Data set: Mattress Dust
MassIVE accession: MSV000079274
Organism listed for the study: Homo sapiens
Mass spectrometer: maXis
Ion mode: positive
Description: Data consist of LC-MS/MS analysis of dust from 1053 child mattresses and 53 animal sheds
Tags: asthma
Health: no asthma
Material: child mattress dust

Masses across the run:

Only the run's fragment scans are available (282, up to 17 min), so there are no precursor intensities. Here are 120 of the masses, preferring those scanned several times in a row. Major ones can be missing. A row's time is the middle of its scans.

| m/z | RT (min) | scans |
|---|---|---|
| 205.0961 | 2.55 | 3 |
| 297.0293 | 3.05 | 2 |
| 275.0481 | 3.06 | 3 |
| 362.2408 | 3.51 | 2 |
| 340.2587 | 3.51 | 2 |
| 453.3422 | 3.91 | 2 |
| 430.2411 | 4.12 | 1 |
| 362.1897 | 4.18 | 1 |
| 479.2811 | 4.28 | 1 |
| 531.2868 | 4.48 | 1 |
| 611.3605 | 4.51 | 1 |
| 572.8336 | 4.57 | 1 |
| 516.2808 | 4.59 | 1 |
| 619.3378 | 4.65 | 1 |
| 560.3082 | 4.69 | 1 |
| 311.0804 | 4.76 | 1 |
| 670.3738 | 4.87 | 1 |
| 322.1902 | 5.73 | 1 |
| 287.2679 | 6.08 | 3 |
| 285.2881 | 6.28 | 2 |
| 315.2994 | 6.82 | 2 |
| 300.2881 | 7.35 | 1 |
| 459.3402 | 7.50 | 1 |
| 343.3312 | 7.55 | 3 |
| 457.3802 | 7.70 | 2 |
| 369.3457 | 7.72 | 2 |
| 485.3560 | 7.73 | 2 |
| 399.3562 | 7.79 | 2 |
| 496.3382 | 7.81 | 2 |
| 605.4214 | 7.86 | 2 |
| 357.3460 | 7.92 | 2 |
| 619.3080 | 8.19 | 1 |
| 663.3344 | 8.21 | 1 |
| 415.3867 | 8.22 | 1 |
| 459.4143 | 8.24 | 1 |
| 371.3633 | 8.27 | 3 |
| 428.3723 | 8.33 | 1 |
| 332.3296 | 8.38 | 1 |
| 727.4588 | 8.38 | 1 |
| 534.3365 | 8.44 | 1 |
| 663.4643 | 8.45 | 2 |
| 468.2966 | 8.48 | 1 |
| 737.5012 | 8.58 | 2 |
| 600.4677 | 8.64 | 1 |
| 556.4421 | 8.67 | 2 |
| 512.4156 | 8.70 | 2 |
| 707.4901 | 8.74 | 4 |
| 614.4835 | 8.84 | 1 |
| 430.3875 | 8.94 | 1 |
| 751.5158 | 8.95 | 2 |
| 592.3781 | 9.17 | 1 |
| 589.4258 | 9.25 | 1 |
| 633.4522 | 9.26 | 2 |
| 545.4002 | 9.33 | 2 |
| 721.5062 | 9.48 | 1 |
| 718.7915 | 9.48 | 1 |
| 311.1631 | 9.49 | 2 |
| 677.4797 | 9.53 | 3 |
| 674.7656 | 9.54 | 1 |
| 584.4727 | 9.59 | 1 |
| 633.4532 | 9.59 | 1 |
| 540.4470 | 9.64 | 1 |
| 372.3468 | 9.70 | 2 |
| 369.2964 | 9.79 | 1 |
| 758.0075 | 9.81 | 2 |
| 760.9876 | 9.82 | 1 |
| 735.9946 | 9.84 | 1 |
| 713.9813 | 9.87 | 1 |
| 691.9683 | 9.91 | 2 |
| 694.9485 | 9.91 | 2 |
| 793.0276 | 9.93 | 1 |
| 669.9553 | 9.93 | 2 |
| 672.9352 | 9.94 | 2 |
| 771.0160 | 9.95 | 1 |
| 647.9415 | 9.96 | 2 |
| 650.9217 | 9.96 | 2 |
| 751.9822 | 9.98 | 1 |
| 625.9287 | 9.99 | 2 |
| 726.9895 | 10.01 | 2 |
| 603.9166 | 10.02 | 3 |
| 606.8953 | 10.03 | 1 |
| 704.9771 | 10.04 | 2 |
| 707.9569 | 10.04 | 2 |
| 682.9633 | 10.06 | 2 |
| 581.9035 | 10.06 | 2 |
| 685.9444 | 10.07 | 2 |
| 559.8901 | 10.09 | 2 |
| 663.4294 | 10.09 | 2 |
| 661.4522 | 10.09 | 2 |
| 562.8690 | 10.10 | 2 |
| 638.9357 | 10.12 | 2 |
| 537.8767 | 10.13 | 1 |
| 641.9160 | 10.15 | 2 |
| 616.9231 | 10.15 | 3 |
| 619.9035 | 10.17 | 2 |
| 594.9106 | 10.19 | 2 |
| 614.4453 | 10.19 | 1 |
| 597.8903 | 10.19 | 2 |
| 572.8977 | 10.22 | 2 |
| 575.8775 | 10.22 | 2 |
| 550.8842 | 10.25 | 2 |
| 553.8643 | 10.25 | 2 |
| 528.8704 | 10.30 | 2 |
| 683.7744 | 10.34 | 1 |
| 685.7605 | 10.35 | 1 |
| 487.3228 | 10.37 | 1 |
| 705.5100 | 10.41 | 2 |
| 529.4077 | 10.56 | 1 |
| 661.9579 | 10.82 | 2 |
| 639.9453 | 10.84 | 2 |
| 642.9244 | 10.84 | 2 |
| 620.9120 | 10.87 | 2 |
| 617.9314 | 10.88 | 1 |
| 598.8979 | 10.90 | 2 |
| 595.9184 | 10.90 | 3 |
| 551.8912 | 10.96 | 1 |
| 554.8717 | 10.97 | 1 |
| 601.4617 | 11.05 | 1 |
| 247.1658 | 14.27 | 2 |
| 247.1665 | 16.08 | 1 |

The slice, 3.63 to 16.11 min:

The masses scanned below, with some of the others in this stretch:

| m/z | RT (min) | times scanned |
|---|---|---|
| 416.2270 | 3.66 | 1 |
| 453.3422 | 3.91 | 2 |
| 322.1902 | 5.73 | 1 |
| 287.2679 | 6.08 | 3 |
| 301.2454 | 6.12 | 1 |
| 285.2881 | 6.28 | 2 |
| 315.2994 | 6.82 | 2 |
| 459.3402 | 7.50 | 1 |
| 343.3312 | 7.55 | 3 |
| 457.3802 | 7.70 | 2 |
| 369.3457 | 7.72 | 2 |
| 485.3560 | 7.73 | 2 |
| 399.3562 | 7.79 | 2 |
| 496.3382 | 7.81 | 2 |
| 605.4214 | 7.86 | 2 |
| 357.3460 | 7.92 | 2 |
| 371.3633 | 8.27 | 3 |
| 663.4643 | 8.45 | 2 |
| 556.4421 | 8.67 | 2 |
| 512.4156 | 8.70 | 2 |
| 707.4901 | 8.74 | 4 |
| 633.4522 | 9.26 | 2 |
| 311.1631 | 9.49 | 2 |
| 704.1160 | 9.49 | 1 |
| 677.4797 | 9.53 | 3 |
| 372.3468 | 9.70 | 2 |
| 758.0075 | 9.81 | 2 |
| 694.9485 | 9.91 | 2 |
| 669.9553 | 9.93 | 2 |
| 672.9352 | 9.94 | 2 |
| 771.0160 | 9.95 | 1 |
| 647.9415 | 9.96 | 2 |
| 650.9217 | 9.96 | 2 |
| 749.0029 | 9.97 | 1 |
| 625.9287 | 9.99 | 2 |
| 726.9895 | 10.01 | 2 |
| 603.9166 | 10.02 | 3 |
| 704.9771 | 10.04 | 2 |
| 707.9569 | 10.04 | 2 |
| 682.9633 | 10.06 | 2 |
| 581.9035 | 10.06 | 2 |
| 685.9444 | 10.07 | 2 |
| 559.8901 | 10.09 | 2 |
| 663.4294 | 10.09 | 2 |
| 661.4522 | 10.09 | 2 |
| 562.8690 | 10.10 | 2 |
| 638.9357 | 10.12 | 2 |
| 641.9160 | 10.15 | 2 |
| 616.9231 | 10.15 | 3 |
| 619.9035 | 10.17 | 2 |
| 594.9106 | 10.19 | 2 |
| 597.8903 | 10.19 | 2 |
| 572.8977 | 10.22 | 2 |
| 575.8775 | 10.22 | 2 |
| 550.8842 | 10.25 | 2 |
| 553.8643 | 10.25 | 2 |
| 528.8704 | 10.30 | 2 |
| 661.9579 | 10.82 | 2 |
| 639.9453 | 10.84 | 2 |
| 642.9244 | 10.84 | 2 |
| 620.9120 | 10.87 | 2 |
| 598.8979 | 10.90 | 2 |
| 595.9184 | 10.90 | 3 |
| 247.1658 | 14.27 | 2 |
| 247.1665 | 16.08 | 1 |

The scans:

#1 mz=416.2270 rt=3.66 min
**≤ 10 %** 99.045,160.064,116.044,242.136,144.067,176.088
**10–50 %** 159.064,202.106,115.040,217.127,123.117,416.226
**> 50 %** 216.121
C20H34NO8+; most likely C20H33NO8 as [M+H]+. No structure assigned. Confidence 0.98.
Structure candidates for C20H33NO8 [M+H]+, most likely first: COC(=O)CCC(=O)OCCN1C(C)(C)CC(OC(=O)CCC(=O)O)CC1(C)C (in silico) 0.17; none of these 0.83
Fragment ions: 99.045: C5H7O2+; 115.040: C5H7O3+; 123.117: C9H15+; 159.064: C7H11O4+; 202.106: C9H16NO4+; 216.121: C10H18NO4+; 242.136: C12H20NO4+; 416.226: C20H34NO8+ precursor

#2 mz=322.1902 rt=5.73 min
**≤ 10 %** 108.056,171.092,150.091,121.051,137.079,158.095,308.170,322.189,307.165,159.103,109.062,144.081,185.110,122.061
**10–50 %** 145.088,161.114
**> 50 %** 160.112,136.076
The ion is C20H24N3O+. Confidence 1.00.
Fragment ions: 108.056: C5H6N3+; 136.076: C8H10NO+; 150.091: C9H12NO+; 158.095: C11H12N+; 160.112: C11H14N+; 171.092: C11H11N2+; 322.189: C20H24N3O+ precursor

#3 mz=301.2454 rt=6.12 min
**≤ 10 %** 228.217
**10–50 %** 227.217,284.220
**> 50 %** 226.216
C16H33N2O3+; most likely C16H32N2O3 as [M+H]+. No structure assigned. Confidence 1.00. Class: Carboxylic acids and derivatives.
Structure candidates for C16H32N2O3 [M+H]+, most likely first: 2-[2-(dodecanoylamino)ethylamino]acetic acid, CCCCCCCCCCCC(=O)NCCNCC(=O)O 0.15; none of these 0.85
Fragment ions: 226.216: C14H28NO+ loss of C2H5NO2; 284.220: C16H30NO3+ loss of NH3

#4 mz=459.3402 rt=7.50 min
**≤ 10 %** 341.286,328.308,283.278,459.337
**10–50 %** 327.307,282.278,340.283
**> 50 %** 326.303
C24H47N2O6+; most likely C24H46N2O6 as [M+H]+. No structure assigned. Confidence 0.97. Class: Carboxylic acids and derivatives.
Structure candidates for C24H46N2O6 [M+H]+, most likely first: CCCCCCCCCCCCCCCC(=O)N(CCO)CCN(CC(=O)O)CC(=O)O 0.48; none of these 0.52
Fragment ions: 282.278: C18H36NO+; 326.303: C20H40NO2+; 340.283: C20H38NO3+

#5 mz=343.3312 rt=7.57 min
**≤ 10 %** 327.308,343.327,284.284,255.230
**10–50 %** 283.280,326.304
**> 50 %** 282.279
C20H43N2O2+; most likely C20H42N2O2 as [M+H]+. No structure assigned. Confidence 0.99.
Fragment ions: 282.279: C18H36NO+ loss of C2H7NO; 326.304: C20H40NO2+ loss of NH3

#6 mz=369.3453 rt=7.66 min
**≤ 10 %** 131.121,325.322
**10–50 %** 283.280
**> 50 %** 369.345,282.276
Tentatively N-(2-morpholin-4-ylethyl)hexadecanamide, CCCCCCCCCCCCCCCC(=O)NCCN1CCOCC1 or a related isomer (C22H44N2O2, [M+H]+). Confidence 0.52.
Fragment ions: 282.276: C18H36NO+ loss of C4H9NO; 325.322: C20H41N2O+ loss of C2H4O; 369.345: C22H45N2O2+ precursor

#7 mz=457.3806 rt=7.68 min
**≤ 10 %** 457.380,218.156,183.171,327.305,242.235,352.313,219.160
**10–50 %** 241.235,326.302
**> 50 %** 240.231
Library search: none. Candidate ion formulas, none certain: C29H49N2O2+ 0.10.

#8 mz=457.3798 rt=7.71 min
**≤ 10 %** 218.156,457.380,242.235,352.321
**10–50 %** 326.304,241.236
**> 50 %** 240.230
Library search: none. Candidate ion formulas, none certain: C29H49N2O2+ 0.44.

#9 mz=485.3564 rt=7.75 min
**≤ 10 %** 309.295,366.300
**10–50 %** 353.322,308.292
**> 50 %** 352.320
Tentative composition C26H49N2O6+. Confidence 0.53.
Structure candidates for C26H48N2O6 [M+H]+, most likely first: CCCCCCCCC=CCCCCCCCC(=O)N(CCO)CCN(CC(=O)O)CC(=O)O 0.25; none of these 0.75
Fragment ions: 308.292: C20H38NO+; 352.320: C22H42NO2+; 366.300: C22H40NO3+

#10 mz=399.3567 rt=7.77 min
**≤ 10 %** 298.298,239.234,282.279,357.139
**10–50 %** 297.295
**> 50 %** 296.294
Likely pendecamaine, CCCCCCCCCCCCCCCC(=O)NCCC[N+](C)(C)CC(=O)[O-] or a close isomer (C23H46N2O3, [M+H]+). Confidence 0.80. Class: Carboxylic acids and derivatives.
Fragment ions: 296.294: C19H38NO+

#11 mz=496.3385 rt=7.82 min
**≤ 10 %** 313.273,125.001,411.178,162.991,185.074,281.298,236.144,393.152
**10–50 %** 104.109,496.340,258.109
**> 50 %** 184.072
Level 3: C24H51NO7P | [M]+ | LPC 16:0 or isomer. Class: lysophosphatidylcholine.
Fragment ions: 125.001: C2H6O4P+; 184.072: C5H15NO4P+; 258.109: C8H21NO6P+; 313.273: C19H37O3+; 496.340: C24H51NO7P+ precursor

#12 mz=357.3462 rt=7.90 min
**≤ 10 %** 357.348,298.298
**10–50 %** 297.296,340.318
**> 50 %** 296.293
Tentatively 3-(hexadecanoylamino)-N,N-dimethylpropan-1-amine oxide, CCCCCCCCCCCCCCCC(=O)NCCC[N+](C)(C)[O-] or a related isomer (C21H44N2O2, [M+H]+). Confidence 0.63. Class: Fatty Acyls.
Fragment ions: 296.293: C19H38NO+ loss of C2H7NO; 340.318: C21H42NO2+ loss of NH3; 357.348: C21H45N2O2+ precursor

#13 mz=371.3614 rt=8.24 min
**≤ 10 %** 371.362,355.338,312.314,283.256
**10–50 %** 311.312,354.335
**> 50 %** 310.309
C22H47N2O2+; most likely C22H46N2O2 as [M+H]+. No structure assigned. Confidence 0.99.
Fragment ions: 310.309: C20H40NO+ loss of C2H7NO; 354.335: C22H44NO2+ loss of NH3; 371.362: C22H47N2O2+ precursor

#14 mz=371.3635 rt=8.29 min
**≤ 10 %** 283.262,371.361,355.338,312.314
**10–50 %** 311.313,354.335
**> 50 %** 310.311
C22H47N2O2+; most likely C22H46N2O2 as [M+H]+. No structure assigned. Confidence 0.99.
Fragment ions: 283.262: C18H35O2+ loss of C4H12N2; 310.311: C20H40NO+ loss of C2H7NO; 354.335: C22H44NO2+ loss of NH3; 371.361: C22H47N2O2+ precursor

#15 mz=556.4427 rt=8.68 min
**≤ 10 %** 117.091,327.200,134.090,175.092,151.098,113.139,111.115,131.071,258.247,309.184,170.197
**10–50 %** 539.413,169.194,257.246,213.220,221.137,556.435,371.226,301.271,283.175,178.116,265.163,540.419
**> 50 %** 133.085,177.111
Tentatively Octaethylene glycol monododecyl ether, CCCCCCCCCCCCOCCOCCOCCOCCOCCOCCOCCOCCO or a related isomer (C28H58O9, [M+NH4]+). Confidence 0.60. Class: Organooxygen compounds.
Fragment ions: 117.091: C6H13O2+; 131.071: C6H11O3+; 151.098: C6H15O4+; 169.194: C12H25+; 213.220: C14H29O+; 221.137: C10H21O5+; 257.246: C16H33O2+; 265.163: C12H25O6+; 283.175: C12H27O7+; 301.271: C18H37O3+; 327.200: C14H31O8+; 371.226: C16H35O9+; 539.413: C28H59O9+ loss of NH3; 556.435: C28H62NO9+ precursor

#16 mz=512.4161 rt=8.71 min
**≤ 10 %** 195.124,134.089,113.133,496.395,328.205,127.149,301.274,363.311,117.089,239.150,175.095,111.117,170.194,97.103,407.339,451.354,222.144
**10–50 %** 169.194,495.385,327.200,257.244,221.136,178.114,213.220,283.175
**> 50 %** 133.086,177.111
Tentatively Dodecylheptaglycol, CCCCCCCCCCCCOCCOCCOCCOCCOCCOCCOCCO or a related isomer (C26H54O8, [M+NH4]+). Confidence 0.64. Class: Organooxygen compounds.
Fragment ions: 111.117: C8H15+; 113.133: C8H17+; 127.149: C9H19+; 169.194: C12H25+; 175.095: C8H15O4+; 195.124: C8H19O5+; 213.220: C14H29O+; 221.136: C10H21O5+; 239.150: C10H23O6+; 257.244: C16H33O2+; 283.175: C12H27O7+; 327.200: C14H31O8+; 363.311: C20H43O5+; 495.385: C26H55O8+ loss of NH3

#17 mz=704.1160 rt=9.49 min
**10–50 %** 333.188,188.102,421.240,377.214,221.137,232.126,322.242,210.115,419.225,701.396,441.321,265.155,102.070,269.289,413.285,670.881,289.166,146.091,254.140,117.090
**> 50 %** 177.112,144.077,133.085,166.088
Level 4: C29H33BrF2NO12+.
Fragment ions: 102.070: C5H9FN+; 117.090: C6H13O2+; 289.166: C14H25O6+; 421.240: C27H33O4+

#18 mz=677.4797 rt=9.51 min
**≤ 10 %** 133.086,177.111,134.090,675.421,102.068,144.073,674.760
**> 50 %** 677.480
C34H70NaO11+; most likely C34H70O11 as [M+Na]+. No structure assigned. This ion alone may not settle the call. Confidence 0.82.

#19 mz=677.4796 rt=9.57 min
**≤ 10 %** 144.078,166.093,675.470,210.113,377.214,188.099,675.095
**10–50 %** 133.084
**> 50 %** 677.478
Tentative composition C34H70NaO11+. This ion alone may not settle the call.

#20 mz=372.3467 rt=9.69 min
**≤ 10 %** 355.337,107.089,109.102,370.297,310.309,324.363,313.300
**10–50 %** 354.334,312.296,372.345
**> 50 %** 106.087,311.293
Likely N,N-bis(2-hydroxyethyl)octadecanamide, CCCCCCCCCCCCCCCCCC(=O)N(CCO)CCO or a close isomer (C22H45NO3, [M+H]+). Confidence 0.72. Class: Fatty Acyls.
Fragment ions: 106.087: C4H12NO2+; 311.293: C20H39O2+ loss of C2H7NO; 354.334: C22H44NO2+ loss of H2O; 372.345: C22H46NO3+ precursor

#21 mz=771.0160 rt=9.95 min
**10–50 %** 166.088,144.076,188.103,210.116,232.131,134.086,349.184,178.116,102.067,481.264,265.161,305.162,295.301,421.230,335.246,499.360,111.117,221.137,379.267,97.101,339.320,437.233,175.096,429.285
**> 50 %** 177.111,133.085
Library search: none. No formula scored well. By mass alone: 111.117 C8H15+, 97.101 C7H13+.

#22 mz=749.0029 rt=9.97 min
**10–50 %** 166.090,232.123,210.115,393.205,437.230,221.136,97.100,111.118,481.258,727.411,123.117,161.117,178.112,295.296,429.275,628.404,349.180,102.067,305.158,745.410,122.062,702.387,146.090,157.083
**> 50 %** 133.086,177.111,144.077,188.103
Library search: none. No formula scored well. By mass alone: 123.117 C9H15+, 111.118 C8H15+, 97.100 C7H13+.

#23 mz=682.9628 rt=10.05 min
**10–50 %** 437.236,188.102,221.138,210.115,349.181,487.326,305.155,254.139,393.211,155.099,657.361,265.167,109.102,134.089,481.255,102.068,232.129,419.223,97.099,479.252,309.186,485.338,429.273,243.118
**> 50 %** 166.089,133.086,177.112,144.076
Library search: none. No formula scored well. By mass alone: 109.102 C8H13+, 97.099 C7H13+.

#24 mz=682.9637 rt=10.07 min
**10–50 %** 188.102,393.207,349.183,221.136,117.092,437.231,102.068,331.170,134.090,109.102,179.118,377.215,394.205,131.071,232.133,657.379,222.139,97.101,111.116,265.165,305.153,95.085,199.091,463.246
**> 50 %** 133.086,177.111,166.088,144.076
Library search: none. No formula scored well. By mass alone: 111.116 C8H15+, 109.102 C8H13+, 97.101 C7H13+.

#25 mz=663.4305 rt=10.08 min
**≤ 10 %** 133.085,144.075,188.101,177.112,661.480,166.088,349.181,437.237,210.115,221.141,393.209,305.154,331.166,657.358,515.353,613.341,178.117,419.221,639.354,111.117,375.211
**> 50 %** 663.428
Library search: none. No formula scored well. By mass alone: 111.117 C8H15+.

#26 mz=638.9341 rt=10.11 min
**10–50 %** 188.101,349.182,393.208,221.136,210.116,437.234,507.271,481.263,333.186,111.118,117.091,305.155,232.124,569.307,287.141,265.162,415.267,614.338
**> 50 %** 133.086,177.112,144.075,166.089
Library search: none. No formula scored well. By mass alone: 111.118 C8H15+.

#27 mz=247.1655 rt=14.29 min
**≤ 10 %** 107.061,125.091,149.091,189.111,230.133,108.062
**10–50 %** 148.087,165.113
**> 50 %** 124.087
Tentative composition C12H19N6+. Confidence 0.74.
Fragment ions: 107.061: C6H7N2+; 124.087: C6H10N3+; 148.087: C8H10N3+ loss of C4H9N3; 165.113: C8H13N4+ loss of C4H6N2; 189.111: C10H13N4+ loss of C2H6N2

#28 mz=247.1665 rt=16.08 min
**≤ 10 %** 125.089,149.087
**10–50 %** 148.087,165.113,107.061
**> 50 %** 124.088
Tentative composition C12H19N6+. Confidence 0.74.
Fragment ions: 107.061: C6H7N2+; 124.088: C6H10N3+; 148.087: C8H10N3+ loss of C4H9N3; 165.113: C8H13N4+ loss of C4H6N2

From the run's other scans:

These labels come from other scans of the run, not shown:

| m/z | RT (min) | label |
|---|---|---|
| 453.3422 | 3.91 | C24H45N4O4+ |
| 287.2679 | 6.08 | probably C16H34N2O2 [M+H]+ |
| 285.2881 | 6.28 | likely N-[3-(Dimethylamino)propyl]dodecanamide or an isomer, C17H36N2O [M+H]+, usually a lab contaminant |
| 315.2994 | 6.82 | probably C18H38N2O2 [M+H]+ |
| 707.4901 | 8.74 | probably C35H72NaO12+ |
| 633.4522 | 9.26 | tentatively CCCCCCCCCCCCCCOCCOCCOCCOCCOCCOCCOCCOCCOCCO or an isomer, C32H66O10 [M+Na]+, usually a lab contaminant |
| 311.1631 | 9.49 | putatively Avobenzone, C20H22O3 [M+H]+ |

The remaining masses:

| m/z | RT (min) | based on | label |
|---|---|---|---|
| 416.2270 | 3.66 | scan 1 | probably C20H33NO8 [M+H]+ |
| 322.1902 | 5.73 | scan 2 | C20H24N3O+ |
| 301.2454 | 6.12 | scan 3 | probably C16H32N2O3 [M+H]+ |
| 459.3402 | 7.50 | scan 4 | probably C24H46N2O6 [M+H]+ |
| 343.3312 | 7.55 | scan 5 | probably C20H42N2O2 [M+H]+ |
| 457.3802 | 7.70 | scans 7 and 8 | no label |
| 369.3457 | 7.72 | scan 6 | tentatively N-(2-morpholin-4-ylethyl)hexadecanamide or an isomer, C22H44N2O2 [M+H]+ |
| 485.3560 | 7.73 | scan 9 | tentatively C26H49N2O6+ |
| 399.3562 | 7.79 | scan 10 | likely pendecamaine or an isomer, C23H46N2O3 [M+H]+, usually a lab contaminant |
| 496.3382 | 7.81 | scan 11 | tentatively LPC 16:0 or an isomer, C24H51NO7P [M]+ |
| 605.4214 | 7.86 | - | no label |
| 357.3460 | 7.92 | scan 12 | tentatively 3-(hexadecanoylamino)-N,N-dimethylpropan-1-amine oxide or an isomer, C21H44N2O2 [M+H]+, usually a lab contaminant |
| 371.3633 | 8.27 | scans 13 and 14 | probably C22H46N2O2 [M+H]+ |
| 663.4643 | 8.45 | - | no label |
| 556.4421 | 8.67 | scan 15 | tentatively Octaethylene glycol monododecyl ether or an isomer, C28H58O9 [M+NH4]+, usually a lab contaminant |
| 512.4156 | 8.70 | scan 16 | tentatively Dodecylheptaglycol or an isomer, C26H54O8 [M+NH4]+, usually a lab contaminant |
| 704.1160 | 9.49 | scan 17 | C29H33BrF2NO12+ |
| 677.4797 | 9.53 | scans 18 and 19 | probably C34H70O11 [M+Na]+, in a PEG-type series, so probably a contaminant |
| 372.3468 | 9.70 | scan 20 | likely N,N-bis(2-hydroxyethyl)octadecanamide or an isomer, C22H45NO3 [M+H]+, usually a lab contaminant |
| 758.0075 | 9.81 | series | probably a PEG-type polymer or detergent, in a series with steps of C2H4O |
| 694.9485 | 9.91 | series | probably a PEG-type polymer or detergent, in a series with steps of C2H4O |
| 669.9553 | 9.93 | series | probably a PEG-type polymer or detergent, in a series with steps of C2H4O |
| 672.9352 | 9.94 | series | probably a PEG-type polymer or detergent, in a series with steps of C2H4O |
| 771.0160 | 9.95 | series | probably a PEG-type polymer or detergent, in a series with steps of C2H4O |
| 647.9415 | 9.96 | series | probably a PEG-type polymer or detergent, in a series with steps of C2H4O |
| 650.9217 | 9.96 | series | probably a PEG-type polymer or detergent, in a series with steps of C2H4O |
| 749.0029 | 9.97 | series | probably a PEG-type polymer or detergent, in a series with steps of C2H4O |
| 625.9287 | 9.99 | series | probably a PEG-type polymer or detergent, in a series with steps of C2H4O |
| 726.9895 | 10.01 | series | probably a PEG-type polymer or detergent, in a series with steps of C2H4O |
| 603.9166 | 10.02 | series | probably a PEG-type polymer or detergent, in a series with steps of C2H4O |
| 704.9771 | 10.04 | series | probably a PEG-type polymer or detergent, in a series with steps of C2H4O |
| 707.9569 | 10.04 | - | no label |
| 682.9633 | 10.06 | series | probably a PEG-type polymer or detergent, in a series with steps of C2H4O |
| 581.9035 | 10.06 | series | probably a PEG-type polymer or detergent, in a series with steps of C2H4O |
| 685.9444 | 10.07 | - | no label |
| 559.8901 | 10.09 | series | probably a PEG-type polymer or detergent, in a series with steps of C2H4O |
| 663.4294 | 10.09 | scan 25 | no label |
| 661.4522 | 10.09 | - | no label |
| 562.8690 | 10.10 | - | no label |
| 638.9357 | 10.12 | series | probably a PEG-type polymer or detergent, in a series with steps of C2H4O |
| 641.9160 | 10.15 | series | probably a PEG-type polymer or detergent, in a series with steps of C2H4O |
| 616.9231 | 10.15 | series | probably a PEG-type polymer or detergent, in a series with steps of C2H4O |
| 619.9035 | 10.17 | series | probably a PEG-type polymer or detergent, in a series with steps of C2H4O |
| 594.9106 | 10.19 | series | probably a PEG-type polymer or detergent, in a series with steps of C2H4O |
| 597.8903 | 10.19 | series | probably a PEG-type polymer or detergent, in a series with steps of C2H4O |
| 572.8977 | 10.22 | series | probably a PEG-type polymer or detergent, in a series with steps of C2H4O |
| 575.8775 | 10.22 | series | probably a PEG-type polymer or detergent, in a series with steps of C2H4O |
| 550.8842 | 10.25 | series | probably a PEG-type polymer or detergent, in a series with steps of C2H4O |
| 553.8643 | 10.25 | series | probably a PEG-type polymer or detergent, in a series with steps of C2H4O |
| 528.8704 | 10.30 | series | probably a PEG-type polymer or detergent, in a series with steps of C2H4O |
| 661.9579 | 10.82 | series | probably a PEG-type polymer or detergent, in a series with steps of C2H4O |
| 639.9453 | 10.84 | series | probably a PEG-type polymer or detergent, in a series with steps of C2H4O |
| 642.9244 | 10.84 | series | probably a PEG-type polymer or detergent, in a series with steps of C2H4O |
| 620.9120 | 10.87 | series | probably a PEG-type polymer or detergent, in a series with steps of C2H4O |
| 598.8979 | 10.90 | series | probably a PEG-type polymer or detergent, in a series with steps of C2H4O |
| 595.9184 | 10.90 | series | probably a PEG-type polymer or detergent, in a series with steps of C2H4O |
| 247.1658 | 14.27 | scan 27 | tentatively C12H19N6+ |
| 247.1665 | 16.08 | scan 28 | tentatively C12H19N6+ |